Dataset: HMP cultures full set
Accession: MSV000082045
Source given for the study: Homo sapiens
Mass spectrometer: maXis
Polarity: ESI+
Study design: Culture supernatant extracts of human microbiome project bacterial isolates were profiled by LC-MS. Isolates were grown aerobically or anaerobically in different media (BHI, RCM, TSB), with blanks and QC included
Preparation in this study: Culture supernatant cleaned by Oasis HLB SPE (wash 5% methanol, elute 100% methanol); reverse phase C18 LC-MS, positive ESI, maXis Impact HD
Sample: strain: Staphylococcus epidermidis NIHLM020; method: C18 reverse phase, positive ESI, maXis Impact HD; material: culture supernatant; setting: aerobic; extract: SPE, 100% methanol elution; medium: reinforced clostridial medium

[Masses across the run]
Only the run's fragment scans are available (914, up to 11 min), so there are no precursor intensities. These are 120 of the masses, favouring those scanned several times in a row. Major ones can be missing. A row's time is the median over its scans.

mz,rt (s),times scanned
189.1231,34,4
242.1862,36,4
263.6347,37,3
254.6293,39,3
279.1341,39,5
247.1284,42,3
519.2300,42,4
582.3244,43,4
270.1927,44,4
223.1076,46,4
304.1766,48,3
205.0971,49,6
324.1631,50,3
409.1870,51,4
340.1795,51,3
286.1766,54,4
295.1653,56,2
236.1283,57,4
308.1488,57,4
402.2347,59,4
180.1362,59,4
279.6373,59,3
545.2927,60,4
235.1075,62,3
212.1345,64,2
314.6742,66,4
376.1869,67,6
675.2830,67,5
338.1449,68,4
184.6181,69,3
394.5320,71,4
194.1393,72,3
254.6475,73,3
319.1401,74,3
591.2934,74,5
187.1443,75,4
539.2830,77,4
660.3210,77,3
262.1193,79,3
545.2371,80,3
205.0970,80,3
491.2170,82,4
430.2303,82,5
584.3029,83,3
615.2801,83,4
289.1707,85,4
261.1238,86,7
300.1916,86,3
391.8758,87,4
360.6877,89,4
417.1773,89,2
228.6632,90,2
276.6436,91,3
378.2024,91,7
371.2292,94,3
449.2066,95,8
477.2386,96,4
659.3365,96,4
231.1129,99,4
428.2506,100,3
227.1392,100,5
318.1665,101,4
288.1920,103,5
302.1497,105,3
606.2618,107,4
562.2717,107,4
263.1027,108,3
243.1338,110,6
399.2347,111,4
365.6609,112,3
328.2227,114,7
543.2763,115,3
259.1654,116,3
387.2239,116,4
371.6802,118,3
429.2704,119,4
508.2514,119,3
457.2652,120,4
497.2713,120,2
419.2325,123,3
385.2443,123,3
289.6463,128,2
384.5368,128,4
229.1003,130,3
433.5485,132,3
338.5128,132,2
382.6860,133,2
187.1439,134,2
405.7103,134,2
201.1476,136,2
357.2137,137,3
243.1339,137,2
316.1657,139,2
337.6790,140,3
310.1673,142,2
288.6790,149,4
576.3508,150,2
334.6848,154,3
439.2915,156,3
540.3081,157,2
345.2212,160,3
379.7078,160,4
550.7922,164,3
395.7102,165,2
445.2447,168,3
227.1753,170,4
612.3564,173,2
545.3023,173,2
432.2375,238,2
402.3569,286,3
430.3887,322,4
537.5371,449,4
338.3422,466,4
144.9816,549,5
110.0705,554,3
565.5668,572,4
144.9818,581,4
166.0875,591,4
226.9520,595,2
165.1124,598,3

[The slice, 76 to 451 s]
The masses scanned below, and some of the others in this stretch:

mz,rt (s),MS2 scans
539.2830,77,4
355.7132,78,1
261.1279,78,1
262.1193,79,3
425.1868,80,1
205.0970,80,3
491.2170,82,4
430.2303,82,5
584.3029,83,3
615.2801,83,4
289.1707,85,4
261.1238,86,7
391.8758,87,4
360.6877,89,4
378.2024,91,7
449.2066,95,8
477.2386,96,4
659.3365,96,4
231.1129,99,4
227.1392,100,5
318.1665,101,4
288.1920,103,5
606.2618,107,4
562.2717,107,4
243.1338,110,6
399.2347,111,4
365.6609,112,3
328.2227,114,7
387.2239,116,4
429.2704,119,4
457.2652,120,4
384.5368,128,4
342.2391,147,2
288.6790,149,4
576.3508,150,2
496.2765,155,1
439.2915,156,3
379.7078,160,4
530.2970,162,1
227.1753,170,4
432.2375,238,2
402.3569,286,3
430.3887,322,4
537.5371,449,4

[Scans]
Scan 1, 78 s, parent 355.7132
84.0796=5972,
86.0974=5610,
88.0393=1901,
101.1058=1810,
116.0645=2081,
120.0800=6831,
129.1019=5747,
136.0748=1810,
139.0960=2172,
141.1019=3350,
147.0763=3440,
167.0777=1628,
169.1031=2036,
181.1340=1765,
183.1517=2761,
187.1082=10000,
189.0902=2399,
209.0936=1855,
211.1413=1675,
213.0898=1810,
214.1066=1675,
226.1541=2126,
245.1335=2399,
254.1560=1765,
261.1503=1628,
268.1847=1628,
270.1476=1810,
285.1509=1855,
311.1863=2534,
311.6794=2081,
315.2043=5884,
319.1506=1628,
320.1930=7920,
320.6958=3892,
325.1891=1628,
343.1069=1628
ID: Fragments with one fitting formula: 101.1058 C5H13N2+, 88.0393 C3H6NO2+, 86.0974 C5H12N+, 84.0796 C5H10N+. No confident formula. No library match.

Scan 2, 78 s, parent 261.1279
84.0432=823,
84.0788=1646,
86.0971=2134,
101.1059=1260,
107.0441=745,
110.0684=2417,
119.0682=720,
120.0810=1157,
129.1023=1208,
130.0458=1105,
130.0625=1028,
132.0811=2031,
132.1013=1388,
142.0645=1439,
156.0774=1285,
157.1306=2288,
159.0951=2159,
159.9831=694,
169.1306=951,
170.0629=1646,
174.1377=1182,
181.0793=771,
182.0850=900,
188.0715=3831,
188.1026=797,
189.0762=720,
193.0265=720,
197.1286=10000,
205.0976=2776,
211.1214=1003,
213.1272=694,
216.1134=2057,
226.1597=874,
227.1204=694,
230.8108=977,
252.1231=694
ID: Likely formula C11H20N2O3S ([M+H]+, ion C11H21N2O3S+). This scan alone may not settle the call.
Assigned peaks: m/z 197.1286 C10H17N2O2+ loss of CH4OS; m/z 182.0850 C6H16NO3S+ loss of C5H5N; m/z 181.0793 C9H13N2S+; m/z 170.0629 C8H12NOS+ loss of C3H9NO2; m/z 159.0951 C7H15N2S+; m/z 142.0645 C10H8N+; m/z 132.1013 C6H14NO2+; m/z 132.0811 C9H10N+; m/z 107.0441 C2H7N2O3+; m/z 101.1059 C5H13N2+; m/z 86.0971 C5H12N+; m/z 84.0432 C4H6NO+

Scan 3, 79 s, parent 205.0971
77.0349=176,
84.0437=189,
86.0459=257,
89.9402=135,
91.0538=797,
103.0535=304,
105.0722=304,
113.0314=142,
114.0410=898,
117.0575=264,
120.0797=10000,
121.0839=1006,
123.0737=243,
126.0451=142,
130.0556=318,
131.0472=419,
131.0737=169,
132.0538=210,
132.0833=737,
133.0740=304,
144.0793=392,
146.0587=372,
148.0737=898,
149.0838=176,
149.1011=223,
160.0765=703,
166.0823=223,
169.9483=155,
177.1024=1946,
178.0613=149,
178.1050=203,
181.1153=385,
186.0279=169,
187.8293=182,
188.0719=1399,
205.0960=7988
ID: [M+H]+ of C11H12N2O2; a weak lead is O=C1CNC(=O)C(Cc2ccccc2)N1 or something close to it. Class: Carboxylic acids and derivatives.
Assigned peaks: m/z 205.0960 C11H13N2O2+ precursor; m/z 177.1024 C10H13N2O+ loss of CO; m/z 91.0538 C7H7+

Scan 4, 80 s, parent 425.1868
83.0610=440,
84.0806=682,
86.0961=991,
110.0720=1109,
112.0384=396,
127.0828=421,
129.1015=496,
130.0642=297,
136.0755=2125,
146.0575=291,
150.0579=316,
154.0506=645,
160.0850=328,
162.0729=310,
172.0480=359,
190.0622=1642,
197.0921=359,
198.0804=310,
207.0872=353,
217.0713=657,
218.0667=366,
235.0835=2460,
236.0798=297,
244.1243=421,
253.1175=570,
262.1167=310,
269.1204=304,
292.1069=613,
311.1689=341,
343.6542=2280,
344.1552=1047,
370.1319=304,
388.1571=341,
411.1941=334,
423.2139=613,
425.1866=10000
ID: Fragments with one fitting formula: 130.0642 C9H8N+, 86.0961 C5H12N+, 84.0806 C5H10N+, 83.0610 C4H7N2+. No confident formula. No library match.

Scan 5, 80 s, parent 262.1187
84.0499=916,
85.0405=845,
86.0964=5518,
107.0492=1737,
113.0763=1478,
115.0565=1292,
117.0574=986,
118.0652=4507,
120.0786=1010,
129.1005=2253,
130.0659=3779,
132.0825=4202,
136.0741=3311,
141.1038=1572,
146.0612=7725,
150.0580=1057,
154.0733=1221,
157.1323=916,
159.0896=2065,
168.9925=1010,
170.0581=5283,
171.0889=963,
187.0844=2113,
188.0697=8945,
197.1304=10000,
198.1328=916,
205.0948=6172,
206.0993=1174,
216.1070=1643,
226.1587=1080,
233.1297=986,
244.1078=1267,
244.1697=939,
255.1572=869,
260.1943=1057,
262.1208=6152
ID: Precursor loses H2O to 244.1078. Fragments with one fitting formula: 130.0659 C9H8N+, 118.0652 C8H8N+, 86.0964 C5H12N+, 85.0405 C3H5N2O+. No confident formula. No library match.

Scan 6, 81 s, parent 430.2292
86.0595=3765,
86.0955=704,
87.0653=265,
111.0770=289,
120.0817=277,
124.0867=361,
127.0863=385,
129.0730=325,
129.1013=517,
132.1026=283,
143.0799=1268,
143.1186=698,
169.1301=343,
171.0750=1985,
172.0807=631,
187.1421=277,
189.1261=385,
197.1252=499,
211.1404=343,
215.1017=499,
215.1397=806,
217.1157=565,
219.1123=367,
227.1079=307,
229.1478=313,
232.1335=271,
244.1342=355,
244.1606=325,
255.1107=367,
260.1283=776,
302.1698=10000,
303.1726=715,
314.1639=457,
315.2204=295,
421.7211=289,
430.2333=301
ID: Likely formula C18H31N5O7 ([M+H]+, ion C18H32N5O7+). Class: Carboxylic acids and derivatives. This scan alone may not settle the call.
Assigned peaks: m/z 314.1639 C9H24N5O7+; m/z 302.1698 C13H24N3O5+; m/z 260.1283 C15H18NO3+; m/z 215.1397 C10H19N2O3+; m/z 215.1017 C9H15N2O4+; m/z 197.1252 C5H17N4O4+; m/z 171.0750 C7H11N2O3+; m/z 143.1186 C7H15N2O+; m/z 86.0955 C5H12N+; m/z 86.0595 C4H8NO+
Candidates for C18H31N5O7 [M+H]+, with the chance of each: CC(C)CC(NC(=O)CN)C(=O)N1CC(O)CC1C(=O)NCC(=O)NC(C)C(=O)O (in silico) 0.08; CCC(C)C(NC(=O)CN)C(=O)N1CC(O)CC1C(=O)NCC(=O)NC(C)C(=O)O (in silico) 0.03; not listed 0.89

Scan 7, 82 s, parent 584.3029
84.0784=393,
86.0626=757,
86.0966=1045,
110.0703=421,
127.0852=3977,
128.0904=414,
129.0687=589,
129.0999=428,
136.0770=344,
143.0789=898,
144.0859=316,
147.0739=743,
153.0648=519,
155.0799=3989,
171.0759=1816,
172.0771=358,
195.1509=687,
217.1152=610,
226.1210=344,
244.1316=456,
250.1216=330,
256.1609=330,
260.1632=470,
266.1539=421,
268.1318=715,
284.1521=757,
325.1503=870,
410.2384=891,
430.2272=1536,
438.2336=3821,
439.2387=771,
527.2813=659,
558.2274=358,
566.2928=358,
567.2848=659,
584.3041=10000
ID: Likely formula C25H41N7O9 ([M+H]+, ion C25H42N7O9+).
Assigned peaks: m/z 584.3041 C25H42N7O9+ precursor; m/z 566.2928 C25H40N7O8+ loss of H2O; m/z 527.2813 C23H39N6O8+ loss of C2H3NO; m/z 438.2336 C20H32N5O6+; m/z 284.1521 C17H20N2O2+•; m/z 268.1318 C17H18NO2+; m/z 266.1539 C18H20NO+; m/z 260.1632 C16H22NO2+; m/z 256.1609 C7H22N5O5+; m/z 250.1216 C17H16NO+; m/z 244.1316 C15H18NO2+; m/z 226.1210 C15H16NO+; m/z 171.0759 C7H11N2O3+; m/z 153.0648 C7H9N2O2+; m/z 129.0687 C10H9+; m/z 127.0852 C6H11N2O+; m/z 110.0703 C5H8N3+; m/z 86.0966 C5H12N+

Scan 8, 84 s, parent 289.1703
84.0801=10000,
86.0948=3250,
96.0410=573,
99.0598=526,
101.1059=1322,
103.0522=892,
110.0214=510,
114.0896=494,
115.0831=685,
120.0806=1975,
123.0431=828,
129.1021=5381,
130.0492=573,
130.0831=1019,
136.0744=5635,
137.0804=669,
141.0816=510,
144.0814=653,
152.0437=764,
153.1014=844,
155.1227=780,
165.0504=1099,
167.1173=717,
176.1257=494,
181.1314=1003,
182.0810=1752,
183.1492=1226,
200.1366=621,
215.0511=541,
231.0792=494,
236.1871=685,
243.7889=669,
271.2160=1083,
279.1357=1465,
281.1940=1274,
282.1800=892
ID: Fragments with one fitting formula: 144.0814 C10H10N+, 101.1059 C5H13N2+, 84.0801 C5H10N+. No confident formula. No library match.

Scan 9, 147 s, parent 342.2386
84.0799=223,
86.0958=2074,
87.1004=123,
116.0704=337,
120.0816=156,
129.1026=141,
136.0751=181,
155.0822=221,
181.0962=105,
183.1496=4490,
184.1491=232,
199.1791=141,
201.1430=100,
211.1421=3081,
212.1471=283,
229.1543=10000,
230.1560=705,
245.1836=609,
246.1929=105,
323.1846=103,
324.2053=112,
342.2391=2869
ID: [M+H]+ of C17H31N3O4: diprotin A, CCC(C)C(N)C(=O)N1CCCC1C(=O)NC(C(=O)O)C(C)CC, or an isomer much like it. Class: Carboxylic acids and derivatives.
Assigned peaks: m/z 342.2391 C17H32N3O4+ precursor; m/z 245.1836 C12H25N2O3+ loss of C5H7NO; m/z 229.1543 C11H21N2O3+; m/z 211.1421 C11H19N2O2+; m/z 183.1496 C10H19N2O+; m/z 86.0958 C5H12N+
Candidates for C17H31N3O4 [M+H]+, with the chance of each: diprotin A, CCC(C)C(N)C(=O)N1CCCC1C(=O)NC(C(=O)O)C(C)CC 0.20; Leu-Pro-Ile, CCC(C)C(NC(=O)C1CCCN1C(=O)C(N)CC(C)C)C(=O)O 0.07; Ile-Pro-Leu, CCC(C)C(N)C(=O)N1CCCC1C(=O)NC(CC(C)C)C(=O)O 0.06; Leu-Pro-Leu, CC(C)CC(N)C(=O)N1CCCC1C(=O)NC(CC(C)C)C(=O)O 0.05; not listed 0.62

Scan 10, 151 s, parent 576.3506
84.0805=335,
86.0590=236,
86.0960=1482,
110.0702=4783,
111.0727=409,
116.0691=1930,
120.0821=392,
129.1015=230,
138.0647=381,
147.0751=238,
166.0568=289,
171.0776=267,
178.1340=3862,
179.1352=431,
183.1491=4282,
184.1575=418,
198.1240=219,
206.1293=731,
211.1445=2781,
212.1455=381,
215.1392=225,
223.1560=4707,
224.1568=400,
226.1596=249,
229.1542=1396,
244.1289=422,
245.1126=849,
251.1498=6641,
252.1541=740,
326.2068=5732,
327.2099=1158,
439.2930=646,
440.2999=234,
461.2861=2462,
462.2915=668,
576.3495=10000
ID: Likely formula C28H45N7O6 ([M+H]+, ion C28H46N7O6+). Class: Polypeptides.
Assigned peaks: m/z 576.3495 C28H46N7O6+ precursor; m/z 229.1542 C11H21N2O3+; m/z 211.1445 C11H19N2O2+; m/z 183.1491 C10H19N2O+; m/z 178.1340 C10H16N3+; m/z 110.0702 C5H8N3+; m/z 86.0960 C5H12N+; m/z 84.0805 C5H10N+
Candidates for C28H45N7O6 [M+H]+, with the chance of each: CC(C)CC(NC(=O)C1CCCN1C(=O)C(CC(C)C)NC(=O)C(N)Cc1cnc[nH]1)C(=O)N1CCCC1C(=O)O 0.13; CCC(C)C(NC(=O)C1CCCN1C(=O)C(NC(=O)C(N)Cc1cnc[nH]1)C(C)CC)C(=O)N1CCCC1C(=O)O (in silico) 0.04; CCC(C)C(NC(=O)C(N)Cc1cnc[nH]1)C(=O)N1CCCC1C(=O)NC(CC(C)C)C(=O)N1CCCC1C(=O)O (in silico) 0.03; not listed 0.80

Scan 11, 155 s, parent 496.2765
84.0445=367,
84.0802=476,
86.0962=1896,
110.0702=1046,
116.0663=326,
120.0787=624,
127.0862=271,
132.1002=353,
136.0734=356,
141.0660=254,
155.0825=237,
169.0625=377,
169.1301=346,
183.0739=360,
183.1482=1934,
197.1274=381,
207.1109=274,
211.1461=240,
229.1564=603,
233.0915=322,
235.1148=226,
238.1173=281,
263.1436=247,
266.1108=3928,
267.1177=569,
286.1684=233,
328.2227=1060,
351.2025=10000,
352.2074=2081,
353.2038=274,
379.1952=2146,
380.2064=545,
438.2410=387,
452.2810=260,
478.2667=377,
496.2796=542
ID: Likely formula C23H37N5O7 ([M+H]+, ion C23H38N5O7+). Class: Polypeptides.
Assigned peaks: m/z 496.2796 C23H38N5O7+ precursor; m/z 379.1952 C18H27N4O5+; m/z 351.2025 C17H27N4O4+; m/z 328.2227 C16H30N3O4+; m/z 266.1108 C12H16N3O4+; m/z 183.1482 C10H19N2O+; m/z 110.0702 C5H8N3+; m/z 86.0962 C5H12N+; m/z 84.0802 C5H10N+
Candidates for C23H37N5O7 [M+H]+, with the chance of each: CCC(C)C(NC(=O)C1CCCN1C(=O)CNC(=O)C1CCC(=O)N1)C(=O)NC(C(=O)O)C(C)C (in silico) 0.15; CC(C)CC(NC(=O)C1CCCN1C(=O)CNC(=O)C1CCC(=O)N1)C(=O)NC(C(=O)O)C(C)C (in silico) 0.04; not listed 0.81

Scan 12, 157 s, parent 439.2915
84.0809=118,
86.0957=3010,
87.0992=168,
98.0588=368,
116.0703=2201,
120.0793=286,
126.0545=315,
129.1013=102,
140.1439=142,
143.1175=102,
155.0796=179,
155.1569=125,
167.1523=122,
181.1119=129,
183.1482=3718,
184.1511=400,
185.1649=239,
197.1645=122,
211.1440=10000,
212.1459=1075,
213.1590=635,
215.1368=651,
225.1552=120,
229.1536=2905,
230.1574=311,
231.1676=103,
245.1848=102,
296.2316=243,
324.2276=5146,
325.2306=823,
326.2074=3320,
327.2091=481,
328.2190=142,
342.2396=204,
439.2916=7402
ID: Likely formula C22H38N4O5 ([M+H]+, ion C22H39N4O5+). Class: Polypeptides.
Assigned peaks: m/z 439.2916 C22H39N4O5+ precursor; m/z 326.2074 C16H28N3O4+; m/z 324.2276 C17H30N3O3+; m/z 229.1536 C11H21N2O3+; m/z 215.1368 C10H19N2O3+; m/z 213.1590 C11H21N2O2+; m/z 211.1440 C11H19N2O2+; m/z 183.1482 C10H19N2O+; m/z 116.0703 C5H10NO2+; m/z 86.0957 C5H12N+
Candidates for C22H38N4O5 [M+H]+, with the chance of each: CC(C)CC(N)C(=O)N1CCCC1C(=O)NC(CC(C)C)C(=O)N1CCCC1C(=O)O (in silico) 0.07; CCC(C)C(N)C(=O)N1CCCC1C(=O)NC(CC(C)C)C(=O)N1CCCC1C(=O)O (in silico) 0.04; CCC(C)C(NC(=O)C1CCCN1C(=O)C(N)CC(C)C)C(=O)N1CCCC1C(=O)O (in silico) 0.03; not listed 0.86

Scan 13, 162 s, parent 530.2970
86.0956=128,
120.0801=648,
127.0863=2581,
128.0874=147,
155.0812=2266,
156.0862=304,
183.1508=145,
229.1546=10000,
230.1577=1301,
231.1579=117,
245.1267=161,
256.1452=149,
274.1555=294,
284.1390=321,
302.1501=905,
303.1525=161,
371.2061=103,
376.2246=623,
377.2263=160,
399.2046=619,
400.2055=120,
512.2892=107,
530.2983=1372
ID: Likely formula C27H39N5O6 ([M+H]+, ion C27H40N5O6+). Class: Polypeptides.
Assigned peaks: m/z 530.2983 C27H40N5O6+ precursor; m/z 399.2046 C26H27N2O2+; m/z 229.1546 C11H21N2O3+; m/z 155.0812 C7H11N2O2+; m/z 127.0863 C6H11N2O+
Candidates for C27H39N5O6 [M+H]+, with the chance of each: CCC(C)C(NC(=O)C1CCCN1C(=O)C(Cc1ccccc1)NC(=O)C1CCCN1C(=O)CN)C(=O)O 0.49; CC(C)CC(NC(=O)C1CCCN1C(=O)C(Cc1ccccc1)NC(=O)C1CCCN1C(=O)CN)C(=O)O 0.21; not listed 0.30

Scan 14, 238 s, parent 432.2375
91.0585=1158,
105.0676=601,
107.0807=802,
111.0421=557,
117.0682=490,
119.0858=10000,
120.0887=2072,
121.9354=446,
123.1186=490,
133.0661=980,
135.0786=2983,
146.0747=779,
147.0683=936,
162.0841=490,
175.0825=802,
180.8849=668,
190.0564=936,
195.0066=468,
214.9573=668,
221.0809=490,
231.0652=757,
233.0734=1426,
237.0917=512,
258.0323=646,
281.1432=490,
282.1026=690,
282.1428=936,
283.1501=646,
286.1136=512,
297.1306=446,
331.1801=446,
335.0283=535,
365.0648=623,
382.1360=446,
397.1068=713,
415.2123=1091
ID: Composition C24H34NO6+; not identified further.
Assigned peaks: m/z 415.2123 C24H31O6+ loss of NH3; m/z 297.1306 C15H21O6+; m/z 237.0917 C16H13O2+; m/z 231.0652 C13H11O4+; m/z 221.0809 C12H13O4+; m/z 119.0858 C9H11+

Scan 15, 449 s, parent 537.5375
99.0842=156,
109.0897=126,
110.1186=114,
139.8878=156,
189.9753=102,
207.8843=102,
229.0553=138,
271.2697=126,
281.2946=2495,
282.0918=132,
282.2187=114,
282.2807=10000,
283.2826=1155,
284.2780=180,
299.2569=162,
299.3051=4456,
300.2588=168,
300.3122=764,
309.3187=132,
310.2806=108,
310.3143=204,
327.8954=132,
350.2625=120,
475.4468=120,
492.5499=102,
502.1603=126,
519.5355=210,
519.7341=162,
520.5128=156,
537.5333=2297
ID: Composition C34H69N2O2+; not identified further. This scan alone may not settle the call.

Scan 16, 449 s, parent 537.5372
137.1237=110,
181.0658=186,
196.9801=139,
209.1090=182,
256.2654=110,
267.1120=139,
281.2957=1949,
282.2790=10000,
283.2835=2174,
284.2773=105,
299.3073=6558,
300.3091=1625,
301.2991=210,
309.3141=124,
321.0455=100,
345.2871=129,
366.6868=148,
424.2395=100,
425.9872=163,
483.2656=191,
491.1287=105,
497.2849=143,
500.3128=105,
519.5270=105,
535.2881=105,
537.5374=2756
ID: [M+H]+ of C34H68N2O2; a weak lead is N-[2-(hexadecanoylamino)ethyl]hexadecanamide, CCCCCCCCCCCCCCCC(=O)NCCNC(=O)CCCCCCCCCCCCCCC or something close to it. Class: Fatty Acyls. This scan alone may not settle the call.
Assigned peaks: m/z 537.5374 C34H69N2O2+ precursor; m/z 282.2790 C18H36NO+; m/z 281.2957 C18H37N2+

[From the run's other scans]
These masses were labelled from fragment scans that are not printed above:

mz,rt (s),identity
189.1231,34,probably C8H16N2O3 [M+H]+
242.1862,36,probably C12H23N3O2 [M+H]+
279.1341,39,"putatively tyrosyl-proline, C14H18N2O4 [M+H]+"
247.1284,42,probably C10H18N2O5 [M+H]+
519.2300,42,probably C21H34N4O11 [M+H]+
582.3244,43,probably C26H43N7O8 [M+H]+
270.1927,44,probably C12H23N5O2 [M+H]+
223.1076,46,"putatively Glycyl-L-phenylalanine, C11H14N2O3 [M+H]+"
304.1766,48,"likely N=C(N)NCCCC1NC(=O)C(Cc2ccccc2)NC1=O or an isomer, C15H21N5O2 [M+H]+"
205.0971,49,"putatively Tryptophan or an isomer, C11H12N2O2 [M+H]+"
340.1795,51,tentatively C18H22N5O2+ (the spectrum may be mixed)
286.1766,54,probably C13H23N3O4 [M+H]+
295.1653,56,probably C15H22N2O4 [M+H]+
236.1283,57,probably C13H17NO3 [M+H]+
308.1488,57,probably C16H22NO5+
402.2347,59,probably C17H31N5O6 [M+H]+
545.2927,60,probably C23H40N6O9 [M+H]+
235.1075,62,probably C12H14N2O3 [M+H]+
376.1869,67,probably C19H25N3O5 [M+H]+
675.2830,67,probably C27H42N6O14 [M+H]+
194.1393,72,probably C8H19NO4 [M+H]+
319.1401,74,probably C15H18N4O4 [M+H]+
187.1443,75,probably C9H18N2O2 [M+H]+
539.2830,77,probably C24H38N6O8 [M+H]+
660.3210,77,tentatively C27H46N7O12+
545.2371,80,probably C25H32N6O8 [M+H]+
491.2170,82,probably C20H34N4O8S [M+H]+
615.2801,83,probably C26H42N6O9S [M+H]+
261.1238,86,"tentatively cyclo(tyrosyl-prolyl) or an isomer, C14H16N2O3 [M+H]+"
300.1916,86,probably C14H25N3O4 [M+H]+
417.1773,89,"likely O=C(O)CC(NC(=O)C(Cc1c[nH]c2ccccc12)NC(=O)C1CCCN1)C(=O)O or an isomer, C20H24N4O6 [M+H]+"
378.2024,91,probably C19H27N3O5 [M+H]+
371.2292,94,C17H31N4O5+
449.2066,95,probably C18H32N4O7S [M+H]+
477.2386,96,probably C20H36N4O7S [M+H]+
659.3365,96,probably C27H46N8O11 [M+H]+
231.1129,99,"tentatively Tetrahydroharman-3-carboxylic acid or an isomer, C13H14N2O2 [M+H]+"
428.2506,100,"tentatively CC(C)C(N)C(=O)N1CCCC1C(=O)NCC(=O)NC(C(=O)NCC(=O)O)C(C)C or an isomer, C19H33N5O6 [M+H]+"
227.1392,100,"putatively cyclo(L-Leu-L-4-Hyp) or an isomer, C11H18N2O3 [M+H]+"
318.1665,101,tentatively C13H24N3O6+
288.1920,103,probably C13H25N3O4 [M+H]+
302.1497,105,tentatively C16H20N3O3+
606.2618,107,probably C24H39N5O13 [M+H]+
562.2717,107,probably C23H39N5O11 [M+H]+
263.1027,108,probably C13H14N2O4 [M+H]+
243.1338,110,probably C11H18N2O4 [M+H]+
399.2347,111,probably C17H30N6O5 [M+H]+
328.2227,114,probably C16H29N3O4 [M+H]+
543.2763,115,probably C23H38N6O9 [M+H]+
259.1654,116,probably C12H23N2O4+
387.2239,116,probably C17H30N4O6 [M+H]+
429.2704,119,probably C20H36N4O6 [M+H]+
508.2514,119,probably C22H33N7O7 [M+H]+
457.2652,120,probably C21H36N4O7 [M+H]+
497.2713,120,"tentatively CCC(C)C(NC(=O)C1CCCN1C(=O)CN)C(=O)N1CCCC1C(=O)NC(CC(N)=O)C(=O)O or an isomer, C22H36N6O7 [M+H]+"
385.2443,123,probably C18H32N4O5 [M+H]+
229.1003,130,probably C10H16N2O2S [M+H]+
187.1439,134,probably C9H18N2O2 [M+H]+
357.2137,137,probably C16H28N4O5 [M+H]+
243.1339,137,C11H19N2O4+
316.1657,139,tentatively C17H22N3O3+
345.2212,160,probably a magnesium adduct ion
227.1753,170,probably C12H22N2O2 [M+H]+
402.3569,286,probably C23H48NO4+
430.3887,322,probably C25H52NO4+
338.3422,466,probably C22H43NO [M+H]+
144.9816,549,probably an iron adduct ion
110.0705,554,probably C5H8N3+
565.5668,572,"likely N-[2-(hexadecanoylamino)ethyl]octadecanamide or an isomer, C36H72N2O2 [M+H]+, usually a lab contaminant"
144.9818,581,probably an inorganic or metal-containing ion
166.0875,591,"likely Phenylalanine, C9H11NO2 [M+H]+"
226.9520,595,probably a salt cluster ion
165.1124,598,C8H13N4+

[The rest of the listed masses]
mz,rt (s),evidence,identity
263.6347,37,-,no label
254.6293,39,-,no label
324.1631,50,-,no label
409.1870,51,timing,probably [2M+H]+ of the molecule that gives 205.0971 (putatively Tryptophan or an isomer)
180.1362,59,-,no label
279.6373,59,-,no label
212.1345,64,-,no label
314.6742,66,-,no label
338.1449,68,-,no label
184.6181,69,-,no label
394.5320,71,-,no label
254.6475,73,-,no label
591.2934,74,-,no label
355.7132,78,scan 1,no label
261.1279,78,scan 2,probably C11H20N2O3S [M+H]+
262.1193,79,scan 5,no label
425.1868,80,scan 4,no label
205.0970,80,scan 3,"tentatively O=C1CNC(=O)C(Cc2ccccc2)N1 or an isomer, C11H12N2O2 [M+H]+"
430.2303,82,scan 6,probably C18H31N5O7 [M+H]+
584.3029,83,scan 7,probably C25H41N7O9 [M+H]+
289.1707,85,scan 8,no label
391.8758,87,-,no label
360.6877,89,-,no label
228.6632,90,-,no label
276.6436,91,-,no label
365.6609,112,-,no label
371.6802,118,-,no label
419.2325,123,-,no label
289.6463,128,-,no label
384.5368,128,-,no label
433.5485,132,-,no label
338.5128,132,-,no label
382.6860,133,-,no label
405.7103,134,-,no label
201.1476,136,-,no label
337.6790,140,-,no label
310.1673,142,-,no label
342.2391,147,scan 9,"diprotin A or an isomer, C17H31N3O4 [M+H]+"
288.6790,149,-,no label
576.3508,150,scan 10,probably C28H45N7O6 [M+H]+
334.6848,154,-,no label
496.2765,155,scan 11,probably C23H37N5O7 [M+H]+
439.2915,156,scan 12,probably C22H38N4O5 [M+H]+
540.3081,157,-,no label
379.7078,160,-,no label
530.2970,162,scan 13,probably C27H39N5O6 [M+H]+
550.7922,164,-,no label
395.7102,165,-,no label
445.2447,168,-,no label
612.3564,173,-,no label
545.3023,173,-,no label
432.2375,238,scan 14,C24H34NO6+
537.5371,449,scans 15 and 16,"tentatively N-[2-(hexadecanoylamino)ethyl]hexadecanamide or an isomer, C34H68N2O2 [M+H]+, usually a lab contaminant"

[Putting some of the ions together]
- At 49 s, 2 masses probably come from one molecule, putatively Tryptophan or an isomer (C11H12N2O2): 205.0971 [M+H]+ and 409.1870 [2M+H]+.